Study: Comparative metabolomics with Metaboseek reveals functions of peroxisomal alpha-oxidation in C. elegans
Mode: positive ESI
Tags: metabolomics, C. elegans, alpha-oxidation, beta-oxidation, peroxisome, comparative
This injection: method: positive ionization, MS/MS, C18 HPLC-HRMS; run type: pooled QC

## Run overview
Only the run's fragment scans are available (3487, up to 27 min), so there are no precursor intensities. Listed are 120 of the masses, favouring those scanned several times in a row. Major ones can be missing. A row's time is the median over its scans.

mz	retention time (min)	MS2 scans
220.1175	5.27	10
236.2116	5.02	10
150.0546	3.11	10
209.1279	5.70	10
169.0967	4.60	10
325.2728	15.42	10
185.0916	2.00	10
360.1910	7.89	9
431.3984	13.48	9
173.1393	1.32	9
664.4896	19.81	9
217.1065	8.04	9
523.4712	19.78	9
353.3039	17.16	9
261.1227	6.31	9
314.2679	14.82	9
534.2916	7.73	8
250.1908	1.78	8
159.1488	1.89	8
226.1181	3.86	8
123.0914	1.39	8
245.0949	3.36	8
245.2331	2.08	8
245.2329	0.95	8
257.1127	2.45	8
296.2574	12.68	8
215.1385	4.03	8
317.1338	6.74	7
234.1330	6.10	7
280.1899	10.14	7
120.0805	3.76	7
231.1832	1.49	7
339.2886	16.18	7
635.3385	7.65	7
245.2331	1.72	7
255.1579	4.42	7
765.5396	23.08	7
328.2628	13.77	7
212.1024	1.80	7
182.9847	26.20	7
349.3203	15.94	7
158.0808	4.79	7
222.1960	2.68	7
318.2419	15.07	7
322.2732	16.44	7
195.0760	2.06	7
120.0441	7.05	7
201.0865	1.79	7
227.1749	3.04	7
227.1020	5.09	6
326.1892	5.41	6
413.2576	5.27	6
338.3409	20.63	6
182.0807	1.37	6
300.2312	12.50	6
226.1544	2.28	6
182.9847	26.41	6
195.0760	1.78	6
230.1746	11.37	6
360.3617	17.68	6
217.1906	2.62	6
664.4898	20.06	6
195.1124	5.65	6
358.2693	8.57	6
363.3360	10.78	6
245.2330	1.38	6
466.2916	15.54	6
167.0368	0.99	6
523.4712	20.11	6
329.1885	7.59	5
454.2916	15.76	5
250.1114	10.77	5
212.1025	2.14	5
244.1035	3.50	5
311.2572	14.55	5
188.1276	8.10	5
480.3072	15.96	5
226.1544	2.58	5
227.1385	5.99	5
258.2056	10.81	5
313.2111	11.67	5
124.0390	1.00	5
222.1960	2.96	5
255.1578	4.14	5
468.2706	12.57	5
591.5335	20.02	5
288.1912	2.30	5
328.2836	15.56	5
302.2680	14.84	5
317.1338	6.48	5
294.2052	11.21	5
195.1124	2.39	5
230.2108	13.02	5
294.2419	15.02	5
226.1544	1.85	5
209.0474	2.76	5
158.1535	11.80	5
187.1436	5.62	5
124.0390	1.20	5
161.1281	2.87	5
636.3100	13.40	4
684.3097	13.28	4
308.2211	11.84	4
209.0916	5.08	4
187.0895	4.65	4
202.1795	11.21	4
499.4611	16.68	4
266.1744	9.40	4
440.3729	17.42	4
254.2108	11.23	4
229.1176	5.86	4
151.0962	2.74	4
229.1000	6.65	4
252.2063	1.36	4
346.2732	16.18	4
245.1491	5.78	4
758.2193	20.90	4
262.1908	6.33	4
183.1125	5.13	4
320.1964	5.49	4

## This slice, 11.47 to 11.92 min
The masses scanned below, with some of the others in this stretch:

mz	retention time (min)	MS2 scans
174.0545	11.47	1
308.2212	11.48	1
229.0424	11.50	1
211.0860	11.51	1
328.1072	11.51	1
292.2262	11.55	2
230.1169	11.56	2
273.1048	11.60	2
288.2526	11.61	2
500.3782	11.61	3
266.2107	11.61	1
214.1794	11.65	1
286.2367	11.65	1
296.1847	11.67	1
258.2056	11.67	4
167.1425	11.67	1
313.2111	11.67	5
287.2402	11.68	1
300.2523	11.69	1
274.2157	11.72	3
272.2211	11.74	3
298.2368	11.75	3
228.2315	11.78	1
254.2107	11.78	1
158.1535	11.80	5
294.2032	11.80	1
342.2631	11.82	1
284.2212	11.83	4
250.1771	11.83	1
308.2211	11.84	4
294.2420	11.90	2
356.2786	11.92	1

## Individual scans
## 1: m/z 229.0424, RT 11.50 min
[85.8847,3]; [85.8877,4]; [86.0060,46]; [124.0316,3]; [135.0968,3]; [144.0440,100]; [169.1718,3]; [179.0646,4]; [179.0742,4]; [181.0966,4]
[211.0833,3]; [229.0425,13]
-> Tentatively Indothiazinone, O=C(c1nccs1)c1c[nH]c2ccccc12 (C12H8N2OS, [M+H]+). This spectrum alone may not be enough to confirm it.
Ranked candidates for C12H8N2OS [M+H]+: Indothiazinone, O=C(c1nccs1)c1c[nH]c2ccccc12, p=0.56; none of these, p=0.44
Annotated peaks: 229.0425 precursor; 144.0440 C9H6NO+ loss of C3H3NS; 86.0060 C3H4NS+

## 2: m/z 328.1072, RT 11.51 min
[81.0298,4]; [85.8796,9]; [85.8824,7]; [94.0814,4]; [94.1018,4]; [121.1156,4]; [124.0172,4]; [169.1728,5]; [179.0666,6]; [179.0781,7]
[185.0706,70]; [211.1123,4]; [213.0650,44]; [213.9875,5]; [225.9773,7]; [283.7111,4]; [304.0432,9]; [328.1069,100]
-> Ion formula probably C20H14N3O2+.
Annotated peaks: 328.1069 precursor; 213.0650 C12H9N2O2+; 185.0706 C11H9N2O+

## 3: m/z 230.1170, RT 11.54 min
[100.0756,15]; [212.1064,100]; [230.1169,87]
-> Likely formula C14H15NO2 ([M+H]+, ion C14H16NO2+).
Ranked candidates for C14H15NO2 [M+H]+: 5,6,7,8,9,10-hexahydrocyclohepta[b]indole-4-carboxylic acid, O=C(O)c1cccc2c3c([nH]c12)CCCCC3, p=0.11; 6-methyl-6,7,8,9-tetrahydro-5H-carbazole-1-carboxylic acid, CC1CCc2[nH]c3c(C(=O)O)cccc3c2C1, p=0.05; 3-methyl-6,7,8,9-tetrahydro-5H-carbazole-1-carboxylic acid, Cc1cc(C(=O)O)c2[nH]c3c(c2c1)CCCC3, p=0.03; none of these, p=0.81
Annotated peaks: 230.1169 precursor; 212.1064 C14H14NO+ loss of H2O; 100.0756 C5H10NO+

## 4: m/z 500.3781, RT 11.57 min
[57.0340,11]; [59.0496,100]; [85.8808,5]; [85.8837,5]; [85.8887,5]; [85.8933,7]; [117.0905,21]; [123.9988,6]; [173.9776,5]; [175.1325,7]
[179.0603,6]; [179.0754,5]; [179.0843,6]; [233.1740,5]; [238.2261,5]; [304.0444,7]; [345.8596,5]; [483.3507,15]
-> Likely PPG (8), CC(O)COC(C)COC(C)COC(C)COC(C)COC(C)COC(C)COC(C)CO (C24H50O9, [M+NH4]+).
Ranked candidates for C24H50O9 [M+NH4]+: PPG (8), CC(O)COC(C)COC(C)COC(C)COC(C)COC(C)COC(C)COC(C)CO, p=0.82; none of these, p=0.18
Annotated peaks: 483.3507 C24H51O9+ loss of NH3; 233.1740 C12H25O4+; 179.0843 C14H11+; 175.1325 C9H19O3+; 117.0905 C6H13O2+; 59.0496 C3H7O+; 57.0340 C3H5O+

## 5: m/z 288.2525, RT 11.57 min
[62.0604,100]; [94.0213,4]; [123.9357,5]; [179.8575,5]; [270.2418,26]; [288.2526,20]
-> Likely formula C16H33NO3 ([M+H]+, ion C16H34NO3+).
Ranked candidates for C16H33NO3 [M+H]+: 3-hydroxy-N-(2-hydroxyethyl)tetradecanamide, CCCCCCCCCCCC(O)CC(=O)NCCO (in silico), p=0.17; none of these, p=0.83
Annotated peaks: 288.2526 precursor; 270.2418 C16H32NO2+ loss of H2O; 62.0604 C2H8NO+

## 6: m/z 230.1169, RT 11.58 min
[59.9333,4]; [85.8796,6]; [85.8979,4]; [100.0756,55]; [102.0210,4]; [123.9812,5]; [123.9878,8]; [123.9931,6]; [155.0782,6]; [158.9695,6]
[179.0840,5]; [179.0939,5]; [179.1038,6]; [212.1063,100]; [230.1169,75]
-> Ion formula probably C14H16NO2+.
Annotated peaks: 230.1169 precursor; 212.1063 C14H14NO+ loss of H2O; 100.0756 C5H10NO+

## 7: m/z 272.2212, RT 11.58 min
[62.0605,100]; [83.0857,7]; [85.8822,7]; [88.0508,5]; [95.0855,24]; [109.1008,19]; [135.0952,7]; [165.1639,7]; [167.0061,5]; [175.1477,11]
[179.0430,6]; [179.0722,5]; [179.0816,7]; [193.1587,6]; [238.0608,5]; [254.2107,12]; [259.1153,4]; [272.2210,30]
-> Likely formula C15H29NO3 ([M+H]+, ion C15H30NO3+).
Ranked candidates for C15H29NO3 [M+H]+: CC(=O)CCCCCCCCCCC(=O)NCCO (in silico), p=0.14; none of these, p=0.86
Annotated peaks: 272.2210 precursor; 254.2107 C15H28NO2+ loss of H2O; 193.1587 C13H21O+; 175.1477 C13H19+; 165.1639 C12H21+; 109.1008 C8H13+; 95.0855 C7H11+; 83.0857 C6H11+; 62.0605 C2H8NO+

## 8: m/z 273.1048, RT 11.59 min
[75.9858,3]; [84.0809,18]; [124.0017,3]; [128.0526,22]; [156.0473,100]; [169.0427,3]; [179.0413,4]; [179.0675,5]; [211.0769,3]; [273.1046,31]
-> Formula candidates: C15H17N2OS+ 0.66. Top candidate: [M+H]+ of C15H16N2OS. Assuming C15H17N2OS+: fragments: 156.0473 C7H10NOS+, 128.0526 C6H10NS+, 84.0809 C5H10N+.

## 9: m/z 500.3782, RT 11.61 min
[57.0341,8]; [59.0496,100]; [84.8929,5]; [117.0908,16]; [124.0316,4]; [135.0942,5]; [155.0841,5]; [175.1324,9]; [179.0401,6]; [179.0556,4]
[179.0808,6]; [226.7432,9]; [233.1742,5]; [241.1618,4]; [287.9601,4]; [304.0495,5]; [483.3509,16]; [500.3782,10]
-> Likely PPG (8), CC(O)COC(C)COC(C)COC(C)COC(C)COC(C)COC(C)COC(C)CO (C24H50O9, [M+NH4]+). This scan alone may not settle the call.
Ranked candidates for C24H50O9 [M+NH4]+: PPG (8), CC(O)COC(C)COC(C)COC(C)COC(C)COC(C)COC(C)COC(C)CO, p=0.77; none of these, p=0.23
Annotated peaks: 500.3782 precursor; 483.3509 C24H51O9+ loss of NH3; 233.1742 C12H25O4+; 179.0556 C6H11O6+; 175.1324 C9H19O3+; 117.0908 C6H13O2+; 59.0496 C3H7O+; 57.0341 C3H5O+

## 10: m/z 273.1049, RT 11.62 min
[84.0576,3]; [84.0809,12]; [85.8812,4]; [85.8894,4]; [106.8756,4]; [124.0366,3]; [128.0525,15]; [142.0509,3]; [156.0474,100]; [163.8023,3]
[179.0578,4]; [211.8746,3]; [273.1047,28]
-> Formula candidates: C15H17N2OS+ 0.69. Top candidate: [M+H]+ of C15H16N2OS. Assuming C15H17N2OS+: fragment formulas: 156.0474 C7H10NOS+, 128.0525 C6H10NS+, 84.0809 C5H10N+.

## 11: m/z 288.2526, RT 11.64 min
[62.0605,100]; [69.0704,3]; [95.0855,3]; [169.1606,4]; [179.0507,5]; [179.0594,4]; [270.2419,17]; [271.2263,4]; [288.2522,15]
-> Likely formula C16H33NO3 ([M+H]+, ion C16H34NO3+).
Ranked candidates for C16H33NO3 [M+H]+: 3-hydroxy-N-(2-hydroxyethyl)tetradecanamide, CCCCCCCCCCCC(O)CC(=O)NCCO (in silico), p=0.17; none of these, p=0.83
Annotated peaks: 288.2522 precursor; 270.2419 C16H32NO2+ loss of H2O; 62.0605 C2H8NO+

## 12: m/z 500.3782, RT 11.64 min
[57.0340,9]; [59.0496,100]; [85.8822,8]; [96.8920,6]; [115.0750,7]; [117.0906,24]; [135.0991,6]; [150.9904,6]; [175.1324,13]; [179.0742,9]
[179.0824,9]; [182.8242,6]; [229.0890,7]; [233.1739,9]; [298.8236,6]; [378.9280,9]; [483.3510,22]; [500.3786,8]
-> Tentatively PPG (8), CC(O)COC(C)COC(C)COC(C)COC(C)COC(C)COC(C)COC(C)CO (C24H50O9, [M+NH4]+).
Ranked candidates for C24H50O9 [M+NH4]+: PPG (8), CC(O)COC(C)COC(C)COC(C)COC(C)COC(C)COC(C)COC(C)CO, p=0.67; CC(O)COC(C)COC(C)COC(C)COCC(C)OCC(C)OCC(C)OCC(C)O, p=0.06; none of these, p=0.27
Annotated peaks: 500.3786 precursor; 483.3510 C24H51O9+ loss of NH3; 233.1739 C12H25O4+; 175.1324 C9H19O3+; 117.0906 C6H13O2+; 115.0750 C6H11O2+; 59.0496 C3H7O+; 57.0340 C3H5O+

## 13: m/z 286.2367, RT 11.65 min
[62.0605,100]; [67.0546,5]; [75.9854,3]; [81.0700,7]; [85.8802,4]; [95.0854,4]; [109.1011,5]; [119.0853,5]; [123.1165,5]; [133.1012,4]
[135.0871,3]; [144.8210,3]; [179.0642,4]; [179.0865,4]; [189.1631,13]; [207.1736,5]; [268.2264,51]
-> Likely formula C16H31NO3 ([M+H]+, ion C16H32NO3+).
Annotated peaks: 268.2264 C16H30NO2+ loss of H2O; 207.1736 C14H23O+; 189.1631 C14H21+; 123.1165 C9H15+; 119.0853 C9H11+; 109.1011 C8H13+; 95.0854 C7H11+; 81.0700 C6H9+; 67.0546 C5H7+; 62.0605 C2H8NO+

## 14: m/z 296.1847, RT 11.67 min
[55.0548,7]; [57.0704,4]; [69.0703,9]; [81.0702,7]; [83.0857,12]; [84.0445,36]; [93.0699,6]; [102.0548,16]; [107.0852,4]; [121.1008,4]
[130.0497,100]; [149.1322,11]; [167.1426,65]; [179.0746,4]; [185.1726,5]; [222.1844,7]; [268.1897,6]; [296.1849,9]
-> Composition C16H26NO4+; not identified further. Likely class: Carboxylic acids and derivatives.
Annotated peaks: 296.1849 precursor; 268.1897 C15H26NO3+ loss of CO; 222.1844 C14H24NO+ loss of C2H2O3; 167.1426 C11H19O+; 149.1322 C11H17+; 130.0497 C5H8NO3+; 107.0852 C8H11+; 102.0548 C4H8NO2+; 93.0699 C7H9+; 84.0445 C4H6NO+; 83.0857 C6H11+; 81.0702 C6H9+; 69.0703 C5H9+; 57.0704 C4H9+; 55.0548 C4H7+

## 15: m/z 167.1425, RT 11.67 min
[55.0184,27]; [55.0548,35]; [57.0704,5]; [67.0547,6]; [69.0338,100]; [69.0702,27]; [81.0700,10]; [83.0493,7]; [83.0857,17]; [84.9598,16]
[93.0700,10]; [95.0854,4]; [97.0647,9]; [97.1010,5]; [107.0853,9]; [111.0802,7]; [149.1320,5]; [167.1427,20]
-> Composition C11H19O+; not identified further.
Ranked candidates for C11H18O [M+H]+: undeca-1,3-dien-1-one, CCCCCCCC=CC=C=O, p=0.18; undeca-2,10-dien-4-one, C=CCCCCCC(=O)C=CC, p=0.13; none of these, p=0.69
Annotated peaks: 167.1427 precursor; 149.1320 C11H17+ loss of H2O; 111.0802 C7H11O+ loss of C4H8; 107.0853 C8H11+ loss of C3H8O; 97.1010 C7H13+ loss of C4H6O; 97.0647 C6H9O+ loss of C5H10; 95.0854 C7H11+ loss of C4H8O; 93.0700 C7H9+ loss of C4H10O; 83.0857 C6H11+ loss of C5H8O; 83.0493 C5H7O+ loss of C6H12; 81.0700 C6H9+ loss of C5H10O; 69.0702 C5H9+ loss of C6H10O; 69.0338 C4H5O+ loss of C7H14; 67.0547 C5H7+; 57.0704 C4H9+; 55.0548 C4H7+; 55.0184 C3H3O+

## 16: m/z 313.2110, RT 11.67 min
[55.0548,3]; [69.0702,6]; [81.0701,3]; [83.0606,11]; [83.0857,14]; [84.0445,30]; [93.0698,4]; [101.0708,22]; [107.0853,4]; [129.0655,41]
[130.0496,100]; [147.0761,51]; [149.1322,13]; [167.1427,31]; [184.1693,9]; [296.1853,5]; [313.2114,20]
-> Composition C16H29N2O4+; not identified further.
Annotated peaks: 313.2114 precursor; 296.1853 C16H26NO4+ loss of NH3; 184.1693 C11H22NO+; 167.1427 C11H19O+; 149.1322 C11H17+; 147.0761 C5H11N2O3+; 130.0496 C5H8NO3+; 129.0655 C5H9N2O2+; 107.0853 C8H11+; 101.0708 C4H9N2O+; 93.0698 C7H9+; 84.0445 C4H6NO+; 83.0857 C6H11+; 83.0606 C4H7N2+; 69.0702 C5H9+

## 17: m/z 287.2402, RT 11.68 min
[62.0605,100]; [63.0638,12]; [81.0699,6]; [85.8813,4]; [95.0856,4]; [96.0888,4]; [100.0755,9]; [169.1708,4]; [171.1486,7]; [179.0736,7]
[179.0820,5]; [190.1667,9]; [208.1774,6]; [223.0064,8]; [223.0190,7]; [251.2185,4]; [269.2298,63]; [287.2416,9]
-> Likely formula C16H31NO3 ([M+H]+, ion C16H32NO3+). The selected precursor is its M+1 isotope peak.

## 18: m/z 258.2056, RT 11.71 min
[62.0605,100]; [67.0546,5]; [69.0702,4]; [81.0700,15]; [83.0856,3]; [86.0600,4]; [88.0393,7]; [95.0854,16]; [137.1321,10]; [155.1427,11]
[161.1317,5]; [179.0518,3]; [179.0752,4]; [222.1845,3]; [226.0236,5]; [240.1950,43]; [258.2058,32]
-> A weak lead: NAE 12:1;O, C14H27NO3, [M+H]+.
Annotated peaks: 258.2058 precursor; 240.1950 C14H26NO2+ loss of H2O; 161.1317 C12H17+; 155.1427 C10H19O+; 137.1321 C10H17+; 95.0854 C7H11+; 88.0393 C3H6NO2+; 86.0600 C4H8NO+; 81.0700 C6H9+; 67.0546 C5H7+; 62.0605 C2H8NO+

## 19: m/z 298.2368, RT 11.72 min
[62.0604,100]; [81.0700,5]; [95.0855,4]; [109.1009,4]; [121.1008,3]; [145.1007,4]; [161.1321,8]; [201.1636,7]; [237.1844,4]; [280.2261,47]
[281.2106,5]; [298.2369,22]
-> A weak lead: NAE 15:2;O, C17H31NO3, [M+H]+.
Annotated peaks: 298.2369 precursor; 281.2106 C17H29O3+ loss of NH3; 280.2261 C17H30NO2+ loss of H2O; 201.1636 C15H21+; 161.1321 C12H17+; 109.1009 C8H13+; 81.0700 C6H9+; 62.0604 C2H8NO+

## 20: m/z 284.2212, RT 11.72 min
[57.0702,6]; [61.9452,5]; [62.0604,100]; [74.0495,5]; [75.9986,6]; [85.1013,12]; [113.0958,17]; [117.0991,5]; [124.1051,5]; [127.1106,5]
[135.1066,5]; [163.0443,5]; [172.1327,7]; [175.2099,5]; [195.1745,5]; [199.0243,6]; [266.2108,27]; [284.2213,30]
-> Likely formula C16H29NO3 ([M+H]+, ion C16H30NO3+).
Ranked candidates for C16H31NO4 [M+H-H2O]+: O=C(O)CCCCCCCCCCCCC(=O)NCCO (in silico), p=0.19; none of these, p=0.81
Annotated peaks: 284.2213 precursor; 266.2108 C16H28NO2+ loss of H2O; 195.1745 C13H23O+ loss of C3H7NO2; 172.1327 C9H18NO2+; 127.1106 C8H15O+; 113.0958 C7H13O+; 85.1013 C6H13+; 62.0604 C2H8NO+; 57.0702 C4H9+

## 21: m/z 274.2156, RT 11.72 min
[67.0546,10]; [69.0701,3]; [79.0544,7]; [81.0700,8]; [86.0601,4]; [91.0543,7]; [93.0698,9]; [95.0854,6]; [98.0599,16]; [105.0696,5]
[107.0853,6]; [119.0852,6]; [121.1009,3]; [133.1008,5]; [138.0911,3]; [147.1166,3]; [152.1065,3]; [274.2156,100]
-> Composition C18H28NO+; not identified further.
Annotated peaks: 274.2156 precursor; 152.1065 C9H14NO+; 147.1166 C11H15+; 138.0911 C8H12NO+; 133.1008 C10H13+; 121.1009 C9H13+; 119.0852 C9H11+; 107.0853 C8H11+; 105.0696 C8H9+; 98.0599 C5H8NO+; 95.0854 C7H11+; 93.0698 C7H9+; 91.0543 C7H7+; 86.0601 C4H8NO+; 81.0700 C6H9+; 79.0544 C6H7+; 69.0701 C5H9+; 67.0546 C5H7+

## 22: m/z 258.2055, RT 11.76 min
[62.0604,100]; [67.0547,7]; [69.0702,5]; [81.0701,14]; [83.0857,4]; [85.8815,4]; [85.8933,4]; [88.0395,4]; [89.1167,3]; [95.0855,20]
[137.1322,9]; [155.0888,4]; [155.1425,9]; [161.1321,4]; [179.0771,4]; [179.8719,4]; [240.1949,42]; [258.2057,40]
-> A weak lead: NAE 12:1;O, C14H27NO3, [M+H]+.
Annotated peaks: 258.2057 precursor; 240.1949 C14H26NO2+ loss of H2O; 161.1321 C12H17+; 155.1425 C10H19O+; 137.1322 C10H17+; 95.0855 C7H11+; 88.0395 C3H6NO2+; 83.0857 C6H11+; 81.0701 C6H9+; 69.0702 C5H9+; 67.0547 C5H7+; 62.0604 C2H8NO+

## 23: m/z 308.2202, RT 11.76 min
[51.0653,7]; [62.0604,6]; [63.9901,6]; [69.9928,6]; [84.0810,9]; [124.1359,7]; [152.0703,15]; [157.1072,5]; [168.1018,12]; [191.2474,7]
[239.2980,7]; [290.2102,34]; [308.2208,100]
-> Likely formula C18H29NO3 ([M+H]+, ion C18H30NO3+). This scan alone may not settle the call.
Annotated peaks: 308.2208 precursor; 290.2102 C18H28NO2+ loss of H2O; 168.1018 C9H14NO2+; 152.0703 C8H10NO2+; 84.0810 C5H10N+; 69.9928 C2NO2+; 62.0604 C2H8NO+

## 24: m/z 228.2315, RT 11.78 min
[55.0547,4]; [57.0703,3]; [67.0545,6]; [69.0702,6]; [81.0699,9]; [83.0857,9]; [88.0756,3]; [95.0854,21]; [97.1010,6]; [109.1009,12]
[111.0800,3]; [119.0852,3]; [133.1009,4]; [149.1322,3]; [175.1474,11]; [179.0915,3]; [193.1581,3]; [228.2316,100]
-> Likely formula C14H29NO ([M+H]+, ion C14H30NO+).
Ranked candidates for C14H29NO [M+H]+: 2-aminotetradec-3-en-1-ol, CCCCCCCCCCC=CC(N)CO, p=0.27; none of these, p=0.73
Annotated peaks: 228.2316 precursor; 111.0800 C7H11O+; 109.1009 C8H13+; 97.1010 C7H13+; 95.0854 C7H11+; 88.0756 C4H10NO+; 83.0857 C6H11+; 81.0699 C6H9+; 69.0702 C5H9+; 67.0545 C5H7+; 57.0703 C4H9+; 55.0547 C4H7+

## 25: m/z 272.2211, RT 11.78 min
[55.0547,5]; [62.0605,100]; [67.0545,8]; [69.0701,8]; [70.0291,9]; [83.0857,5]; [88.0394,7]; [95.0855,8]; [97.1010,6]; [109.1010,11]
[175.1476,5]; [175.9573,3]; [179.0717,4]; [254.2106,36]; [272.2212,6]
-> Likely formula C15H29NO3 ([M+H]+, ion C15H30NO3+).
Ranked candidates for C15H29NO3 [M+H]+: CC(=O)CCCCCCCCCCC(=O)NCCO (in silico), p=0.14; none of these, p=0.86
Annotated peaks: 272.2212 precursor; 254.2106 C15H28NO2+ loss of H2O; 175.1476 C13H19+; 109.1010 C8H13+; 97.1010 C7H13+; 95.0855 C7H11+; 88.0394 C3H6NO2+; 83.0857 C6H11+; 70.0291 C3H4NO+; 69.0701 C5H9+; 67.0545 C5H7+; 62.0605 C2H8NO+; 55.0547 C4H7+

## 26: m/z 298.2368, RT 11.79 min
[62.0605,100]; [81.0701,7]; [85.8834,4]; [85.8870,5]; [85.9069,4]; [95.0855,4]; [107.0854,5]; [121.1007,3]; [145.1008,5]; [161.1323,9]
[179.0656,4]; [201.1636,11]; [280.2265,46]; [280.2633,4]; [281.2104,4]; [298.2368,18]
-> A weak lead: NAE 15:2;O, C17H31NO3, [M+H]+.
Annotated peaks: 298.2368 precursor; 281.2104 C17H29O3+ loss of NH3; 280.2265 C17H30NO2+ loss of H2O; 201.1636 C15H21+; 161.1323 C12H17+; 145.1008 C11H13+; 107.0854 C8H11+; 95.0855 C7H11+; 81.0701 C6H9+; 62.0605 C2H8NO+

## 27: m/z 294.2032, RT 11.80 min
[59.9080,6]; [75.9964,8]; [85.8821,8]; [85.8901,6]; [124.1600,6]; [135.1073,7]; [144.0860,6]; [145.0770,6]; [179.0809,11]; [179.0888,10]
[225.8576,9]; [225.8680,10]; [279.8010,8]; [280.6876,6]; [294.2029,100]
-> This mass peaks at the same time as that of scan 7, and the two masses fit one molecule, C15H29NO3, as [M+H]+ there and [M+Na]+ here. That would make the ion C15H29NNaO3+.

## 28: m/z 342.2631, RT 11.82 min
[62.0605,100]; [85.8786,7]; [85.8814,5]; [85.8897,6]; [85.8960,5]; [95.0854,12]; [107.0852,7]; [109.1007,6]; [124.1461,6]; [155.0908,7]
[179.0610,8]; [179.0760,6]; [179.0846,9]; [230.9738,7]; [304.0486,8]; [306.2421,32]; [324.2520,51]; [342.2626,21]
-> Composition C19H36NO4+; not identified further.
Annotated peaks: 342.2626 precursor; 324.2520 C19H34NO3+ loss of H2O; 306.2421 C19H32NO2+ loss of 2 H2O; 109.1007 C8H13+; 107.0852 C8H11+; 95.0854 C7H11+; 62.0605 C2H8NO+

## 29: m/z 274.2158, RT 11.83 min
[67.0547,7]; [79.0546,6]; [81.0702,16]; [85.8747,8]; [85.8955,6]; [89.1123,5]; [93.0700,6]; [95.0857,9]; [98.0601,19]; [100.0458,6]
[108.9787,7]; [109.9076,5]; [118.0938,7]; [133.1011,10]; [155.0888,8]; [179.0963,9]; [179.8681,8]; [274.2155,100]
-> Ion formula probably C18H28NO+.

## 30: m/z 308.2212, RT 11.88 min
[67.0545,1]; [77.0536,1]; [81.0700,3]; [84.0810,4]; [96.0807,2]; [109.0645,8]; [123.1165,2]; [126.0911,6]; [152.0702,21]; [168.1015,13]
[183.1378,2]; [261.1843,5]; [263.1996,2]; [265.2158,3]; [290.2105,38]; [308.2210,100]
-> Composition C18H30NO3+; not identified further.
Annotated peaks: 308.2210 precursor; 290.2105 C18H28NO2+ loss of H2O; 265.2158 C17H29O2+ loss of HNCO; 263.1996 C17H27O2+ loss of CH3NO; 261.1843 C17H25O2+ loss of CH5NO; 183.1378 C11H19O2+; 168.1015 C9H14NO2+; 152.0702 C8H10NO2+; 126.0911 C7H12NO+; 123.1165 C9H15+; 109.0645 C7H9O+; 96.0807 C6H10N+; 84.0810 C5H10N+; 81.0700 C6H9+

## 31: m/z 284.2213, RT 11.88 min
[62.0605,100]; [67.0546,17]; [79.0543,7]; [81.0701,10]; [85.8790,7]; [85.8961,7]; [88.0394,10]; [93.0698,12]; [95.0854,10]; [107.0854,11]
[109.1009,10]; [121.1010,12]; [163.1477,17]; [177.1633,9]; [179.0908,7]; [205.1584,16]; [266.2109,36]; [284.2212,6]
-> Likely formula C16H29NO3 ([M+H]+, ion C16H30NO3+).
Annotated peaks: 284.2212 precursor; 266.2109 C16H28NO2+ loss of H2O; 205.1584 C14H21O+; 177.1633 C13H21+; 163.1477 C12H19+; 121.1010 C9H13+; 109.1009 C8H13+; 107.0854 C8H11+; 95.0854 C7H11+; 93.0698 C7H9+; 88.0394 C3H6NO2+; 81.0701 C6H9+; 79.0543 C6H7+; 67.0546 C5H7+; 62.0605 C2H8NO+

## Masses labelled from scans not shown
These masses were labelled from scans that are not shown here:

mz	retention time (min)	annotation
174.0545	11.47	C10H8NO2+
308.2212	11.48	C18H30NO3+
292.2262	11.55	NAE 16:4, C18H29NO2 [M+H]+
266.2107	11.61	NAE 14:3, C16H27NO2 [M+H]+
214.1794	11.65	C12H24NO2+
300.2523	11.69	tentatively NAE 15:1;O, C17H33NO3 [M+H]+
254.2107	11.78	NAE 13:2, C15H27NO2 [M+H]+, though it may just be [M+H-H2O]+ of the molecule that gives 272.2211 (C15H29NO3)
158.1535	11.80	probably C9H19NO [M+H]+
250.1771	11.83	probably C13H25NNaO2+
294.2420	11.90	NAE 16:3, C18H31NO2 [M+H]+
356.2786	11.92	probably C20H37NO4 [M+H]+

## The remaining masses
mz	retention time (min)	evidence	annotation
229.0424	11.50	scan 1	tentatively Indothiazinone, C12H8N2OS [M+H]+
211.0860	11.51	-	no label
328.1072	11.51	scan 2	tentatively C20H14N3O2+
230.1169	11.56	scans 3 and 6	probably C14H15NO2 [M+H]+
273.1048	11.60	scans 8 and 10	no label
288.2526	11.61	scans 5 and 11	probably C16H33NO3 [M+H]+
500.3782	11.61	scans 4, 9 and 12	likely PPG (8), C24H50O9 [M+NH4]+, usually a lab contaminant
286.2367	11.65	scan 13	probably C16H31NO3 [M+H]+
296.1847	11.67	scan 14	C16H26NO4+
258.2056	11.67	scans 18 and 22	tentatively NAE 12:1;O, C14H27NO3 [M+H]+
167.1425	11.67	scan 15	C11H19O+
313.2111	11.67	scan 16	C16H29N2O4+
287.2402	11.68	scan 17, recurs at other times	perhaps an isotope peak of C16H32NO3+ (perhaps background, or a peak's tail)
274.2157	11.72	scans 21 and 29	C18H28NO+
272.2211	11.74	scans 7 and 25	probably C15H29NO3 [M+H]+
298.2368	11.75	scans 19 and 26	tentatively NAE 15:2;O, C17H31NO3 [M+H]+
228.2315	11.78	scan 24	probably C14H29NO [M+H]+
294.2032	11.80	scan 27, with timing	probably [M+Na]+ of the molecule that gives 272.2211 (C15H29NO3)
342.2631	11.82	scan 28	C19H36NO4+
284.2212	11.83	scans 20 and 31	probably C16H29NO3 [M+H]+
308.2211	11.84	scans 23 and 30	probably C18H29NO3 [M+H]+

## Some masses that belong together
- At 11.74 min, 2 masses probably come from one molecule, C15H29NO3: 272.2211 [M+H]+ and 294.2032 [M+Na]+.